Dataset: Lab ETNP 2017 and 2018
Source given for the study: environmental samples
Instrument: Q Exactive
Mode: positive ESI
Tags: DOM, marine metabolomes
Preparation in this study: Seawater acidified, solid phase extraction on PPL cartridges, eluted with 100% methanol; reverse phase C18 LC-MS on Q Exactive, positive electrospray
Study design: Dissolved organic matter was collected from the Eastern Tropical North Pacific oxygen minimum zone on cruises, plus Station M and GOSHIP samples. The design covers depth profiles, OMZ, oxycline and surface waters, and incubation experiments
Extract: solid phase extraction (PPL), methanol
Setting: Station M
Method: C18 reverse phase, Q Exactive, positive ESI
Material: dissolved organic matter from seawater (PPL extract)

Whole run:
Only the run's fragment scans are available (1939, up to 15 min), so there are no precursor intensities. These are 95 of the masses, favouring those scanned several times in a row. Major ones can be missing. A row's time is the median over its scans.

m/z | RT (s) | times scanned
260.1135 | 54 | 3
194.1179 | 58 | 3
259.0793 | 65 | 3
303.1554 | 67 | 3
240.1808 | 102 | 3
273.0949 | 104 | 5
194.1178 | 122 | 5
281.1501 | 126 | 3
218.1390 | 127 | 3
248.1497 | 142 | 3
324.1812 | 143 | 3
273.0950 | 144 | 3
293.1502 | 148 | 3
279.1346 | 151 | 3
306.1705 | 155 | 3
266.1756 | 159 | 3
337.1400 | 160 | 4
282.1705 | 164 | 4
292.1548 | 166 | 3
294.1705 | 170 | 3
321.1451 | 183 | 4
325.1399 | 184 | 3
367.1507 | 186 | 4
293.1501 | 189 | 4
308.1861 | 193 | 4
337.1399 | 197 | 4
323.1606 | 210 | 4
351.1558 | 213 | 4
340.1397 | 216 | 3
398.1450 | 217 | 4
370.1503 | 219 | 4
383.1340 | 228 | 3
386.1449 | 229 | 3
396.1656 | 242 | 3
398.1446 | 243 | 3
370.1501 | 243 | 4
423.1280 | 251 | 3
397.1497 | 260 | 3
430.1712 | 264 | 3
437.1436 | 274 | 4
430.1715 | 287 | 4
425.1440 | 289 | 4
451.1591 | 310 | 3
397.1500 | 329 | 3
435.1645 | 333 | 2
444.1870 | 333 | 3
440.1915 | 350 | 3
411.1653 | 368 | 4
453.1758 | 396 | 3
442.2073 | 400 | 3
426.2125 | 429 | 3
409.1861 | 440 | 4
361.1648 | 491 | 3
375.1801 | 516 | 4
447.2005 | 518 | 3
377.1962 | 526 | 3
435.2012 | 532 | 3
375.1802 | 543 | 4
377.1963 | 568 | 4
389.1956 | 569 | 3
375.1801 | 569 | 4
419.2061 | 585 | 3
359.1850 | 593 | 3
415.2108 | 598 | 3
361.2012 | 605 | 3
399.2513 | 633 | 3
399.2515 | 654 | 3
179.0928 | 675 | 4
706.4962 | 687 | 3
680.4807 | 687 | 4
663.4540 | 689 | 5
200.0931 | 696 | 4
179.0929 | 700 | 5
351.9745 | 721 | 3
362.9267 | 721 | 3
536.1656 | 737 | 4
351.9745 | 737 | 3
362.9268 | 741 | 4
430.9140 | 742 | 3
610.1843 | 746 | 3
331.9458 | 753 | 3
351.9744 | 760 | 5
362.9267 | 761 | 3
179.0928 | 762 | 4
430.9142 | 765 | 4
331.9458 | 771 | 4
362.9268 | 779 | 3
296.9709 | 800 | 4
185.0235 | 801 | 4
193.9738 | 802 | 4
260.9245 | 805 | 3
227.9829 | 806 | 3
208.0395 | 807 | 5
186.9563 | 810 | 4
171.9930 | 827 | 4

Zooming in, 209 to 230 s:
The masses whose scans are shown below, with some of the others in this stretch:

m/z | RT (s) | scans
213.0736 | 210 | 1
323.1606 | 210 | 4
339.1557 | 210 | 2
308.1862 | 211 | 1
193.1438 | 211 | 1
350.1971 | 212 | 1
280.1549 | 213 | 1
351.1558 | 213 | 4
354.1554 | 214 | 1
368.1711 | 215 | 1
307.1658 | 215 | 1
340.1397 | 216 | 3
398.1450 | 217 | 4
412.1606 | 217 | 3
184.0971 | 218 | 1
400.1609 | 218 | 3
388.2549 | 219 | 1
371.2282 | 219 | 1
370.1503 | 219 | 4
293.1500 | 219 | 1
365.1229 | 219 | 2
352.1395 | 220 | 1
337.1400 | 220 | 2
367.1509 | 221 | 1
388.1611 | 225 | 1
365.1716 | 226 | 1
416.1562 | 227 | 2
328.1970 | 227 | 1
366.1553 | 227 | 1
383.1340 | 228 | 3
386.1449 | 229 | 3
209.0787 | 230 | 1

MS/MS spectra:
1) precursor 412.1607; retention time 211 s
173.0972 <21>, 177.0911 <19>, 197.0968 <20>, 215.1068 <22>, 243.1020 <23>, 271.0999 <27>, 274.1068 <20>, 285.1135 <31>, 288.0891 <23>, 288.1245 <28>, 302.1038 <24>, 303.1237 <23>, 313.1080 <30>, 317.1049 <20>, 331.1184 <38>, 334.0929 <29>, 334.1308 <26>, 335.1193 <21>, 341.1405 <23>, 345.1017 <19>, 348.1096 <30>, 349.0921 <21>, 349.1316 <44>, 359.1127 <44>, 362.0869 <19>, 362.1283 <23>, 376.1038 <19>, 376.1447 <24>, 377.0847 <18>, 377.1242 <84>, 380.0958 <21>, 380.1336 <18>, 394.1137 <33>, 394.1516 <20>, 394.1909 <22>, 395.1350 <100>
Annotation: Composition C19H26NO9+; not identified further.
Annotated peaks:
  173.0972 C12H13O+
  177.0911 C11H13O2+
  197.0968 C14H13O+
  215.1068 C14H15O2+ (loss of C5H11NO7)
  243.1020 C15H15O3+ (loss of C4H11NO6)
  274.1068 C15H16NO4+ (loss of C4H10O5)
  285.1135 C17H17O4+
  303.1237 C17H19O5+ (loss of C2H7NO4)
  313.1080 C18H17O5+
  331.1184 C18H19O6+
  334.0929 C16H16NO7+
  349.0921 C17H17O8+
  359.1127 C19H19O7+ (loss of 2 H2O + NH3)
  377.1242 C19H21O8+ (loss of H2O + NH3)
  380.1336 C18H22NO8+ (loss of CH4O)
  395.1350 C19H23O9+ (loss of NH3)

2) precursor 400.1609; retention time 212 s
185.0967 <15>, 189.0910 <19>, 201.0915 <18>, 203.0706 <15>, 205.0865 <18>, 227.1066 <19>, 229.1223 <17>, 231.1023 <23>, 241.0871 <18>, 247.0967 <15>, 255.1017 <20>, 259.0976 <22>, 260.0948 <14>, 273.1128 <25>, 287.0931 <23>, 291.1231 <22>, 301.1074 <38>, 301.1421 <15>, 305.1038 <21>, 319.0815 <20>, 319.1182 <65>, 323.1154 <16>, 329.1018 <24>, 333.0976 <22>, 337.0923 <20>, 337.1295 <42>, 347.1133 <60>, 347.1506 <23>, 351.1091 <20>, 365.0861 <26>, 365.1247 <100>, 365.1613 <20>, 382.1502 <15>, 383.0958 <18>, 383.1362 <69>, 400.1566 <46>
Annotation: Likely formula C18H22O9 ([M+NH4]+, ion C18H26NO9+).
Annotated peaks:
  185.0967 C13H13O+
  189.0910 C12H13O2+
  201.0915 C13H13O2+ (loss of C5H13NO7)
  203.0706 C12H11O3+ (loss of C6H15NO6)
  205.0865 C12H13O3+ (loss of C6H13NO6)
  227.1066 C15H15O2+
  229.1223 C15H17O2+ (loss of C3H9NO7)
  231.1023 C14H15O3+ (loss of C4H11NO6)
  241.0871 C15H13O3+
  247.0967 C14H15O4+ (loss of C4H11NO5)
  255.1017 C16H15O3+
  259.0976 C15H15O4+
  273.1128 C16H17O4+
  291.1231 C16H19O5+ (loss of C2H7NO4)
  301.1074 C17H17O5+
  319.0815 C16H15O7+
  319.1182 C17H19O6+
  329.1018 C18H17O6+
  333.0976 C17H17O7+
  337.0923 C16H17O8+
  337.1295 C17H21O7+ (loss of CH5NO2)
  347.1133 C18H19O7+ (loss of 2 H2O + NH3)
  351.1091 C17H19O8+
  365.1247 C18H21O8+ (loss of H2O + NH3)
  382.1502 C18H24NO8+ (loss of H2O)
  400.1566 C18H26NO9+ precursor

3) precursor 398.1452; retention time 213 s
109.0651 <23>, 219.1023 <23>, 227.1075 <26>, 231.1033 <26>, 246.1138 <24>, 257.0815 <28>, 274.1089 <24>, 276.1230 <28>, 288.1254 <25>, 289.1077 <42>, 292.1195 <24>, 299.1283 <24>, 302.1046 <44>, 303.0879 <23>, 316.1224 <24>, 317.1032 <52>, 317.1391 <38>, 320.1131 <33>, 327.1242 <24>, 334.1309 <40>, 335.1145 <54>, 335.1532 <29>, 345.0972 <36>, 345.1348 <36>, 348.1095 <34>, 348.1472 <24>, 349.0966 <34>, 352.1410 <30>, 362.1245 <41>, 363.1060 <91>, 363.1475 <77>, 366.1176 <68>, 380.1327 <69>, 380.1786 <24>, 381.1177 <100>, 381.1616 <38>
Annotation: Ion formula probably C18H24NO9+.

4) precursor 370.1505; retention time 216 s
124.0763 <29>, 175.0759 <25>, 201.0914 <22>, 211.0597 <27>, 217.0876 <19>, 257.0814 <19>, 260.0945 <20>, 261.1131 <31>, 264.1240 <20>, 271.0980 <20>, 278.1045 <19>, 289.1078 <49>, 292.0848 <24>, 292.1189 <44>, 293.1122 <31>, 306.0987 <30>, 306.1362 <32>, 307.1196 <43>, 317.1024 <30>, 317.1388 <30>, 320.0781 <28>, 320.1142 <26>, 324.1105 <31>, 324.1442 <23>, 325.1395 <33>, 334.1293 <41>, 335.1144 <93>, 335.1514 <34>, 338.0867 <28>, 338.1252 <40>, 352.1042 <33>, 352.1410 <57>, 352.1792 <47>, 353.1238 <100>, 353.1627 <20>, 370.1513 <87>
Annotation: Ion formula probably C17H24NO8+.

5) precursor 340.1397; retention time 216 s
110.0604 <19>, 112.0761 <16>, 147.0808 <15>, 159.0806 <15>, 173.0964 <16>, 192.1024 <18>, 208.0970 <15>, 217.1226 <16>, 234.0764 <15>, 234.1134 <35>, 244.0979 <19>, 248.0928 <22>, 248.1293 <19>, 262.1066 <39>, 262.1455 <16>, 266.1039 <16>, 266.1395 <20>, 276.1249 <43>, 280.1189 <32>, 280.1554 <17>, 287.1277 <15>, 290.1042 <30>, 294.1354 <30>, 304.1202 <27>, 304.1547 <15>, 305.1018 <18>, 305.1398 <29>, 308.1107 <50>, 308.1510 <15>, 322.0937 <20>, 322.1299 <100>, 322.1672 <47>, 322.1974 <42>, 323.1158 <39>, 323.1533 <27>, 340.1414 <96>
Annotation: Ion formula probably C16H22NO7+. This scan alone may not settle the call.

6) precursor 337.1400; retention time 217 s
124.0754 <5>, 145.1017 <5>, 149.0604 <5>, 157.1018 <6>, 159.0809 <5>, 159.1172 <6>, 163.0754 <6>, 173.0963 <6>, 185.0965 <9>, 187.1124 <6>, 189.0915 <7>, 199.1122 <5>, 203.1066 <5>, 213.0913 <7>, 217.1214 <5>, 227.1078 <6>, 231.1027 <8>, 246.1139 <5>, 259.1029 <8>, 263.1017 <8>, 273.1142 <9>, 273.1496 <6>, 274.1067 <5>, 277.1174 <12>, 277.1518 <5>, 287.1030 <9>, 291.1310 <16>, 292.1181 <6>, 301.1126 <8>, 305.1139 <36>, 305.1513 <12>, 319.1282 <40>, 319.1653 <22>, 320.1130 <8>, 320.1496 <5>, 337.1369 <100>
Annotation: Mass differences fit NH3 to 320.1130, CH4O to 305.1139, CH3NO to 292.1181. By mass alone: 159.1172 C12H15+, 157.1018 C12H13+, 145.1017 C11H13+. No formula scored well. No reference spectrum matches.

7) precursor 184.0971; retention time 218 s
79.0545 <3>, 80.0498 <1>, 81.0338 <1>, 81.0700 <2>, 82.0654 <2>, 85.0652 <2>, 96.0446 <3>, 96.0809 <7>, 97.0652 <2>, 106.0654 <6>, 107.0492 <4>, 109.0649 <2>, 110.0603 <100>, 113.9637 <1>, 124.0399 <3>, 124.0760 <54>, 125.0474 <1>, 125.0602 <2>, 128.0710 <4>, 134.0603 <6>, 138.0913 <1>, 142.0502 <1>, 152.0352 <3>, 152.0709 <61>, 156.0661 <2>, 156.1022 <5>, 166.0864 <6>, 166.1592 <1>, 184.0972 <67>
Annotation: Likely formula C9H13NO3 ([M+H]+, ion C9H14NO3+).
Annotated peaks:
  96.0809 C6H10N+ (loss of C3H4O3)
  106.0654 C7H8N+ (loss of C2H6O3)
  110.0603 C6H8NO+ (loss of C3H6O2)
  124.0760 C7H10NO+ (loss of C2H4O2)
  128.0710 C6H10NO2+ (loss of C3H4O)
  134.0603 C8H8NO+
  152.0709 C8H10NO2+ (loss of CH4O)
  156.1022 C8H14NO2+ (loss of CO)
  166.0864 C9H12NO2+ (loss of H2O)
  184.0972 C9H14NO3+ precursor

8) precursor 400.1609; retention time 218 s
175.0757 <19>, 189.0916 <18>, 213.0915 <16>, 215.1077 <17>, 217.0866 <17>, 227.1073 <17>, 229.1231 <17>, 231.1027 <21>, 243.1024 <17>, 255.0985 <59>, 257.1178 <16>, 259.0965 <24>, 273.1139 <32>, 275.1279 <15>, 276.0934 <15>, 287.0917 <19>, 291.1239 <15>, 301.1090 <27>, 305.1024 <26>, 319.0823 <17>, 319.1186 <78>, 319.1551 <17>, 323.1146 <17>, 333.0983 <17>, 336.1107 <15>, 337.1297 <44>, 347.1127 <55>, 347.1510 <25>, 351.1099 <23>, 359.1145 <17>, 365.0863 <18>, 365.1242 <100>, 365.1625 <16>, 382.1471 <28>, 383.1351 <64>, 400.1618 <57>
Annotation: Composition C18H26NO9+; not identified further.
Annotated peaks:
  175.0757 C11H11O2+
  189.0916 C12H13O2+
  213.0915 C14H13O2+
  215.1077 C14H15O2+ (loss of C4H11NO7)
  217.0866 C13H13O3+ (loss of C5H13NO6)
  227.1073 C15H15O2+
  229.1231 C15H17O2+ (loss of C3H9NO7)
  231.1027 C14H15O3+ (loss of C4H11NO6)
  243.1024 C15H15O3+
  257.1178 C16H17O3+
  259.0965 C15H15O4+
  275.1279 C16H19O4+ (loss of C2H7NO5)
  287.0917 C16H15O5+
  291.1239 C16H19O5+ (loss of C2H7NO4)
  305.1024 C16H17O6+
  319.0823 C16H15O7+
  319.1186 C17H19O6+
  333.0983 C17H17O7+
  337.1297 C17H21O7+ (loss of CH5NO2)
  347.1127 C18H19O7+ (loss of 2 H2O + NH3)
  365.1242 C18H21O8+ (loss of H2O + NH3)
  383.1351 C18H23O9+ (loss of NH3)
  400.1618 C18H26NO9+ precursor

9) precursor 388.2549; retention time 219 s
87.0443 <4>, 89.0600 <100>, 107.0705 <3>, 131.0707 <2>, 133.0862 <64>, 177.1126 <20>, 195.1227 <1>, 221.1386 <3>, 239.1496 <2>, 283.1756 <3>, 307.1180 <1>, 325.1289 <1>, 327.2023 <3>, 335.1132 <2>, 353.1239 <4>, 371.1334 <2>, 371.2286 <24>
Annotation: C16H34O9, seen as [M+NH4]+; assigned to Octaethylene glycol, OCCOCCOCCOCCOCCOCCOCCOCCO. Class: Organooxygen compounds.
Annotated peaks:
  87.0443 C4H7O2+
  89.0600 C4H9O2+ (*CCOCCO)
  133.0862 C6H13O3+ (*CCOCCOCCO)
  177.1126 C8H17O4+ (*CCOCCOCCOCCO)
  371.2286 C16H35O9+ (loss of NH3)
Possible structures for C16H34O9 [M+NH4]+ (probability):
  Octaethylene glycol, OCCOCCOCCOCCOCCOCCOCCOCCO (0.91)
  none of these (0.09)

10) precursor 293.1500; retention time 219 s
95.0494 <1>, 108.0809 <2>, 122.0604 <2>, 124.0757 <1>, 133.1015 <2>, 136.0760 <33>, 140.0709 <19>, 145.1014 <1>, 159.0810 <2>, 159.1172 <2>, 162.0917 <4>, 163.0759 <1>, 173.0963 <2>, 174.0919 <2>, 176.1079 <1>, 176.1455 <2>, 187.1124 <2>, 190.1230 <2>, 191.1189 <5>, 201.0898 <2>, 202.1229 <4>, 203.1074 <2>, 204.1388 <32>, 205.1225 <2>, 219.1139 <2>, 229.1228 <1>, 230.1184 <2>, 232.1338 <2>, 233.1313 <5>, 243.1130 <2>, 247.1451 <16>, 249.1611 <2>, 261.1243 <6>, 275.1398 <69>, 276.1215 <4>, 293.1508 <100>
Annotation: Likely formula C15H20N2O4 ([M+H]+, ion C15H21N2O4+).
Annotated peaks:
  136.0760 C8H10NO+ (loss of C7H11NO3)
  140.0709 C7H10NO2+ (loss of C8H11NO2)
  162.0917 C10H12NO+ (loss of C5H9NO3)
  191.1189 C11H15N2O+ (loss of C4H6O3)
  202.1229 C13H16NO+ (loss of C2H5NO3)
  204.1388 C13H18NO+ (loss of C2H3NO3)
  247.1451 C14H19N2O2+ (loss of CH2O2)
  261.1243 C14H17N2O3+ (loss of CH4O)
  275.1398 C15H19N2O3+ (loss of H2O)
  293.1508 C15H21N2O4+ precursor

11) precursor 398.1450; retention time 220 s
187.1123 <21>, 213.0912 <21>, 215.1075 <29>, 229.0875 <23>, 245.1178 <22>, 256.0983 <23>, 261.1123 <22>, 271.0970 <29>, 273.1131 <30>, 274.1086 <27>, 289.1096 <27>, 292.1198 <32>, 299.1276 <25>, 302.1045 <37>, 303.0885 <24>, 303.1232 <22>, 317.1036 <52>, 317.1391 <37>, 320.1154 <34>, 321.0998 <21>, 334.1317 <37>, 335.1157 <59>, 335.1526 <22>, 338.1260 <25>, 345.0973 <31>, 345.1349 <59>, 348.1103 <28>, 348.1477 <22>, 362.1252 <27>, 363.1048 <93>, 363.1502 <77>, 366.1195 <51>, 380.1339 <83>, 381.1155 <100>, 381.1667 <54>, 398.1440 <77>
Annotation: Ion formula probably C18H24NO9+.

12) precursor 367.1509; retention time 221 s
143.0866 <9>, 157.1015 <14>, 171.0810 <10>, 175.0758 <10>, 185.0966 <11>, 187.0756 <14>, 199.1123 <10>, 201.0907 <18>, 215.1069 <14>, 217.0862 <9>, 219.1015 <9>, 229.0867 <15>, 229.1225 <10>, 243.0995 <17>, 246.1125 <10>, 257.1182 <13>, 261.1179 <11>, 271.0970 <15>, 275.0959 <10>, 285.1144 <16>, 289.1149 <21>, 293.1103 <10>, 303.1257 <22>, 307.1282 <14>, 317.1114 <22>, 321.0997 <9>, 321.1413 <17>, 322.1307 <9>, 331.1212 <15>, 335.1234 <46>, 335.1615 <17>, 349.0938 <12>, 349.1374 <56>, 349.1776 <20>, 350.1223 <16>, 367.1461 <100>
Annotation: Mass differences fit CH3NO to 322.1307. By mass alone: 157.1015 C12H13+. No formula scored well. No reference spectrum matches.

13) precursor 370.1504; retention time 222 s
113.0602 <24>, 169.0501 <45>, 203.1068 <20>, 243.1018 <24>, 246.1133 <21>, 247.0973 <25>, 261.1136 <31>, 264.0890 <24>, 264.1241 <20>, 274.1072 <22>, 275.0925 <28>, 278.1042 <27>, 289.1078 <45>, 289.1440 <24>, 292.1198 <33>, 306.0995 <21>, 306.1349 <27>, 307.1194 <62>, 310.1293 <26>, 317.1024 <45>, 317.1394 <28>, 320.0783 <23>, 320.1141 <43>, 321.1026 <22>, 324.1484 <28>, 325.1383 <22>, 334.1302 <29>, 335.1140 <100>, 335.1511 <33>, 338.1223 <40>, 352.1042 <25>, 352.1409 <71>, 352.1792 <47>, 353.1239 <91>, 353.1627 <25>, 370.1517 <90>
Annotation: Composition C17H24NO8+; not identified further.
Annotated peaks:
  113.0602 C6H9O2+
  169.0501 C8H9O4+
  203.1068 C13H15O2+ (loss of C4H9NO6)
  243.1018 C15H15O3+
  246.1133 C14H16NO3+ (loss of C3H8O5)
  247.0973 C14H15O4+ (loss of C3H9NO4)
  264.1241 C14H18NO4+ (loss of C3H6O4)
  274.1072 C15H16NO4+
  275.0925 C15H15O5+
  289.1078 C16H17O5+
  306.1349 C16H20NO5+ (loss of CH2O2 + H2O)
  310.1293 C15H20NO6+ (loss of C2H4O2)
  317.1024 C17H17O6+ (loss of 2 H2O + NH3)
  320.1141 C16H18NO6+
  335.1140 C17H19O7+ (loss of H2O + NH3)
  353.1239 C17H21O8+ (loss of NH3)
  370.1517 C17H24NO8+ precursor

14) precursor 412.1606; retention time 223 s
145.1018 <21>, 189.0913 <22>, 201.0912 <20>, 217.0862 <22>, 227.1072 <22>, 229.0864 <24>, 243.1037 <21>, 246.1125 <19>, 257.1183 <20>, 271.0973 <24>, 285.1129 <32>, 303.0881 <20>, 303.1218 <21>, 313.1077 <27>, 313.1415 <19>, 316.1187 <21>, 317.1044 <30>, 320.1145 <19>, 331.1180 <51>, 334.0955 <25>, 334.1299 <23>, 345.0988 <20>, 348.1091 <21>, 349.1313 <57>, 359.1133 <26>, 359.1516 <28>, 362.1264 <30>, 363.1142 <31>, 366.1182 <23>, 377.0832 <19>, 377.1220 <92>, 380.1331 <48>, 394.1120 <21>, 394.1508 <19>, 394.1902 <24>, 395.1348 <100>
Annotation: Composition C19H26NO9+; not identified further.

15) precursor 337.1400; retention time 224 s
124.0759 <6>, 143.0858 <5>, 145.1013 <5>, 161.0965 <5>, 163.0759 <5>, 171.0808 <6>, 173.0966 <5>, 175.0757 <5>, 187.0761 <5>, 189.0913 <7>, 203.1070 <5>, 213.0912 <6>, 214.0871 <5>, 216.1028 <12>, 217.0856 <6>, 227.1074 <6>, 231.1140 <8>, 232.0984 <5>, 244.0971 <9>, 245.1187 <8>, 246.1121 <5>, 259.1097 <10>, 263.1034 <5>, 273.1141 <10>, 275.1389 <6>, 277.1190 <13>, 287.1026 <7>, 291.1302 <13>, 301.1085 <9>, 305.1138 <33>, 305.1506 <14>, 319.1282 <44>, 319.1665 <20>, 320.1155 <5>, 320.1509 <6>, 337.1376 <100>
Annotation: Mass differences fit CH4O to 305.1138, C2H4O2 to 277.1190. By mass alone: 145.1013 C11H13+, 143.0858 C11H11+, 124.0759 C7H10NO+. No formula scored well. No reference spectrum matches.

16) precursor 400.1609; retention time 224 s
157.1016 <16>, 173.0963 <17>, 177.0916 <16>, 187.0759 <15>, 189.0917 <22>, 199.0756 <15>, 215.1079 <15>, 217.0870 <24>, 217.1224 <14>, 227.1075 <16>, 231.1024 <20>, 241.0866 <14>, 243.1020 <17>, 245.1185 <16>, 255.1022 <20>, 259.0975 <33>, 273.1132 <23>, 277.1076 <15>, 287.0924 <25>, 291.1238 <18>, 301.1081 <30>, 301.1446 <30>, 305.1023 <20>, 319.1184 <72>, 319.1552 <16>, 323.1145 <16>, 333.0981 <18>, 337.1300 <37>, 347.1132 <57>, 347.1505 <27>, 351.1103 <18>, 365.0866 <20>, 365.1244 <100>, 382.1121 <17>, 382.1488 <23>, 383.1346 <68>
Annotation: Composition C18H26NO9+; not identified further.
Annotated peaks:
  157.1016 C12H13+
  173.0963 C12H13O+
  177.0916 C11H13O2+
  187.0759 C12H11O2+
  189.0917 C12H13O2+
  199.0756 C13H11O2+
  215.1079 C14H15O2+ (loss of C4H11NO7)
  217.0870 C13H13O3+ (loss of C5H13NO6)
  217.1224 C14H17O2+ (loss of C4H9NO7)
  227.1075 C15H15O2+
  231.1024 C14H15O3+ (loss of C4H11NO6)
  241.0866 C15H13O3+
  243.1020 C15H15O3+
  255.1022 C16H15O3+
  259.0975 C15H15O4+
  273.1132 C16H17O4+
  277.1076 C15H17O5+ (loss of C3H9NO4)
  287.0924 C16H15O5+
  291.1238 C16H19O5+ (loss of C2H7NO4)
  301.1081 C17H17O5+
  305.1023 C16H17O6+
  319.1184 C17H19O6+
  333.0981 C17H17O7+
  347.1132 C18H19O7+ (loss of 2 H2O + NH3)
  365.1244 C18H21O8+ (loss of H2O + NH3)
  382.1488 C18H24NO8+ (loss of H2O)
  383.1346 C18H23O9+ (loss of NH3)

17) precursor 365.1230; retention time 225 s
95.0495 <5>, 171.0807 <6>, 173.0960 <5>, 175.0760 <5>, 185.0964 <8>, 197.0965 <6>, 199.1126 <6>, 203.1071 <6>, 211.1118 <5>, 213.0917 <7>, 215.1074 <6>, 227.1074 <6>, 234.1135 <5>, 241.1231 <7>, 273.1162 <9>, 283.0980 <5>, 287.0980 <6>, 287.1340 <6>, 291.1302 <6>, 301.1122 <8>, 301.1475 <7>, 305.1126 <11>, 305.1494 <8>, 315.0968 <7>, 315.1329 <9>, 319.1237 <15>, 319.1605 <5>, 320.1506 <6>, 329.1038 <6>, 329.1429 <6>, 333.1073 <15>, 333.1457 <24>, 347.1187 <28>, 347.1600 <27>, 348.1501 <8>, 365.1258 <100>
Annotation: By mass alone: 95.0495 C6H7O+. No formula scored well. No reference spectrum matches.

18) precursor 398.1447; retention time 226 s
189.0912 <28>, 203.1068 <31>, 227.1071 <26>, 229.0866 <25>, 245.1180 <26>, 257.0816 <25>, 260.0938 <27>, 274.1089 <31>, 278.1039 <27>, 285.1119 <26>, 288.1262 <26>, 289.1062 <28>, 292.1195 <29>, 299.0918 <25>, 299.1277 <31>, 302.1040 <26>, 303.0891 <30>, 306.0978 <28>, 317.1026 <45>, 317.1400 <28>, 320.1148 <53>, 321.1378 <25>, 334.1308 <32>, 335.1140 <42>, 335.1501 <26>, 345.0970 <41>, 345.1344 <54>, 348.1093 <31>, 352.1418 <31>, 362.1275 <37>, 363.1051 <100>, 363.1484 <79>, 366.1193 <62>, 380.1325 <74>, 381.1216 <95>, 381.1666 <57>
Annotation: Ion formula probably C18H24NO9+.

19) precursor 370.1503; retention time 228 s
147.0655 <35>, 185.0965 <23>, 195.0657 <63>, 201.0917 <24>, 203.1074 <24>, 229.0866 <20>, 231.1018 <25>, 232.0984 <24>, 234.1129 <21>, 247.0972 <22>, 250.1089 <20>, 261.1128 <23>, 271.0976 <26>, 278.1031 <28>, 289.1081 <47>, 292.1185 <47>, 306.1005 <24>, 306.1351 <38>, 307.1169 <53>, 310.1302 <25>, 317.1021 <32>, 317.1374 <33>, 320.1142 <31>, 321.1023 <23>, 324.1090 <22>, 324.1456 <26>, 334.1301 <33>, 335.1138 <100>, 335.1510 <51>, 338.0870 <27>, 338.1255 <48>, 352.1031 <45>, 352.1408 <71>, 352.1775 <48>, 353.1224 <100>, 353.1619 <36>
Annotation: Mass differences fit H2O to 352.1408, H2O + NH3 to 335.1138, 2 H2O to 334.1301, CH2O2 + H2O to 306.1351. By mass alone: 147.0655 C6H11O4+. No formula scored well. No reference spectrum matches.

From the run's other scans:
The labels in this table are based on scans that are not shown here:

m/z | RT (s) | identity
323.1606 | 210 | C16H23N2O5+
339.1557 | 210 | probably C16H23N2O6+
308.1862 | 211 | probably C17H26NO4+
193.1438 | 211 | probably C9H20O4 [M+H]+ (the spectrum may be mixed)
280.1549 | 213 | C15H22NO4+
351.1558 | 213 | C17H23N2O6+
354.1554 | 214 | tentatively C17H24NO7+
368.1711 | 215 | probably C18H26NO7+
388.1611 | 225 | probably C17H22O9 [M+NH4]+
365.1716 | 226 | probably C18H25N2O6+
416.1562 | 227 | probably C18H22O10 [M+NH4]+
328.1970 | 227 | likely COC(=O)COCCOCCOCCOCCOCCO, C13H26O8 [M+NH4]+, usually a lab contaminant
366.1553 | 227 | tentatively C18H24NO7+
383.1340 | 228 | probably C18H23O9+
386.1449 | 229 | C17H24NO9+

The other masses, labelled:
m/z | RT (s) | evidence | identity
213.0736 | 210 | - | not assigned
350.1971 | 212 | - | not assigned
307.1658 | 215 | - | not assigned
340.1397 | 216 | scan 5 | tentatively C16H22NO7+
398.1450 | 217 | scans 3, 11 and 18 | tentatively C18H24NO9+
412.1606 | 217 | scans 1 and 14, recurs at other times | C19H26NO9+ (perhaps background, or a peak's tail)
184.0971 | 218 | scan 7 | probably C9H13NO3 [M+H]+
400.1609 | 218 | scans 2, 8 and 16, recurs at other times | probably C18H22O9 [M+NH4]+ (perhaps background, or a peak's tail)
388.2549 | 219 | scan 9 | Octaethylene glycol, C16H34O9 [M+NH4]+, usually a lab contaminant
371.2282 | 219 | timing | probably [M+H]+ of the molecule that gives 388.2549 (Octaethylene glycol), usually a lab contaminant
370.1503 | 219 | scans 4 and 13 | tentatively C17H24NO8+
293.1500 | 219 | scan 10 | probably C15H20N2O4 [M+H]+
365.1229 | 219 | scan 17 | not assigned
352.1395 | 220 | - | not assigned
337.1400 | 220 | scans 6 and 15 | not assigned
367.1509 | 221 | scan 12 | not assigned
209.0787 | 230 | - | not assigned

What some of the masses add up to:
- At 219 s, 2 masses probably come from one molecule, Octaethylene glycol (C16H34O9), usually a lab contaminant: 388.2549 [M+NH4]+ and 371.2282 [M+H]+.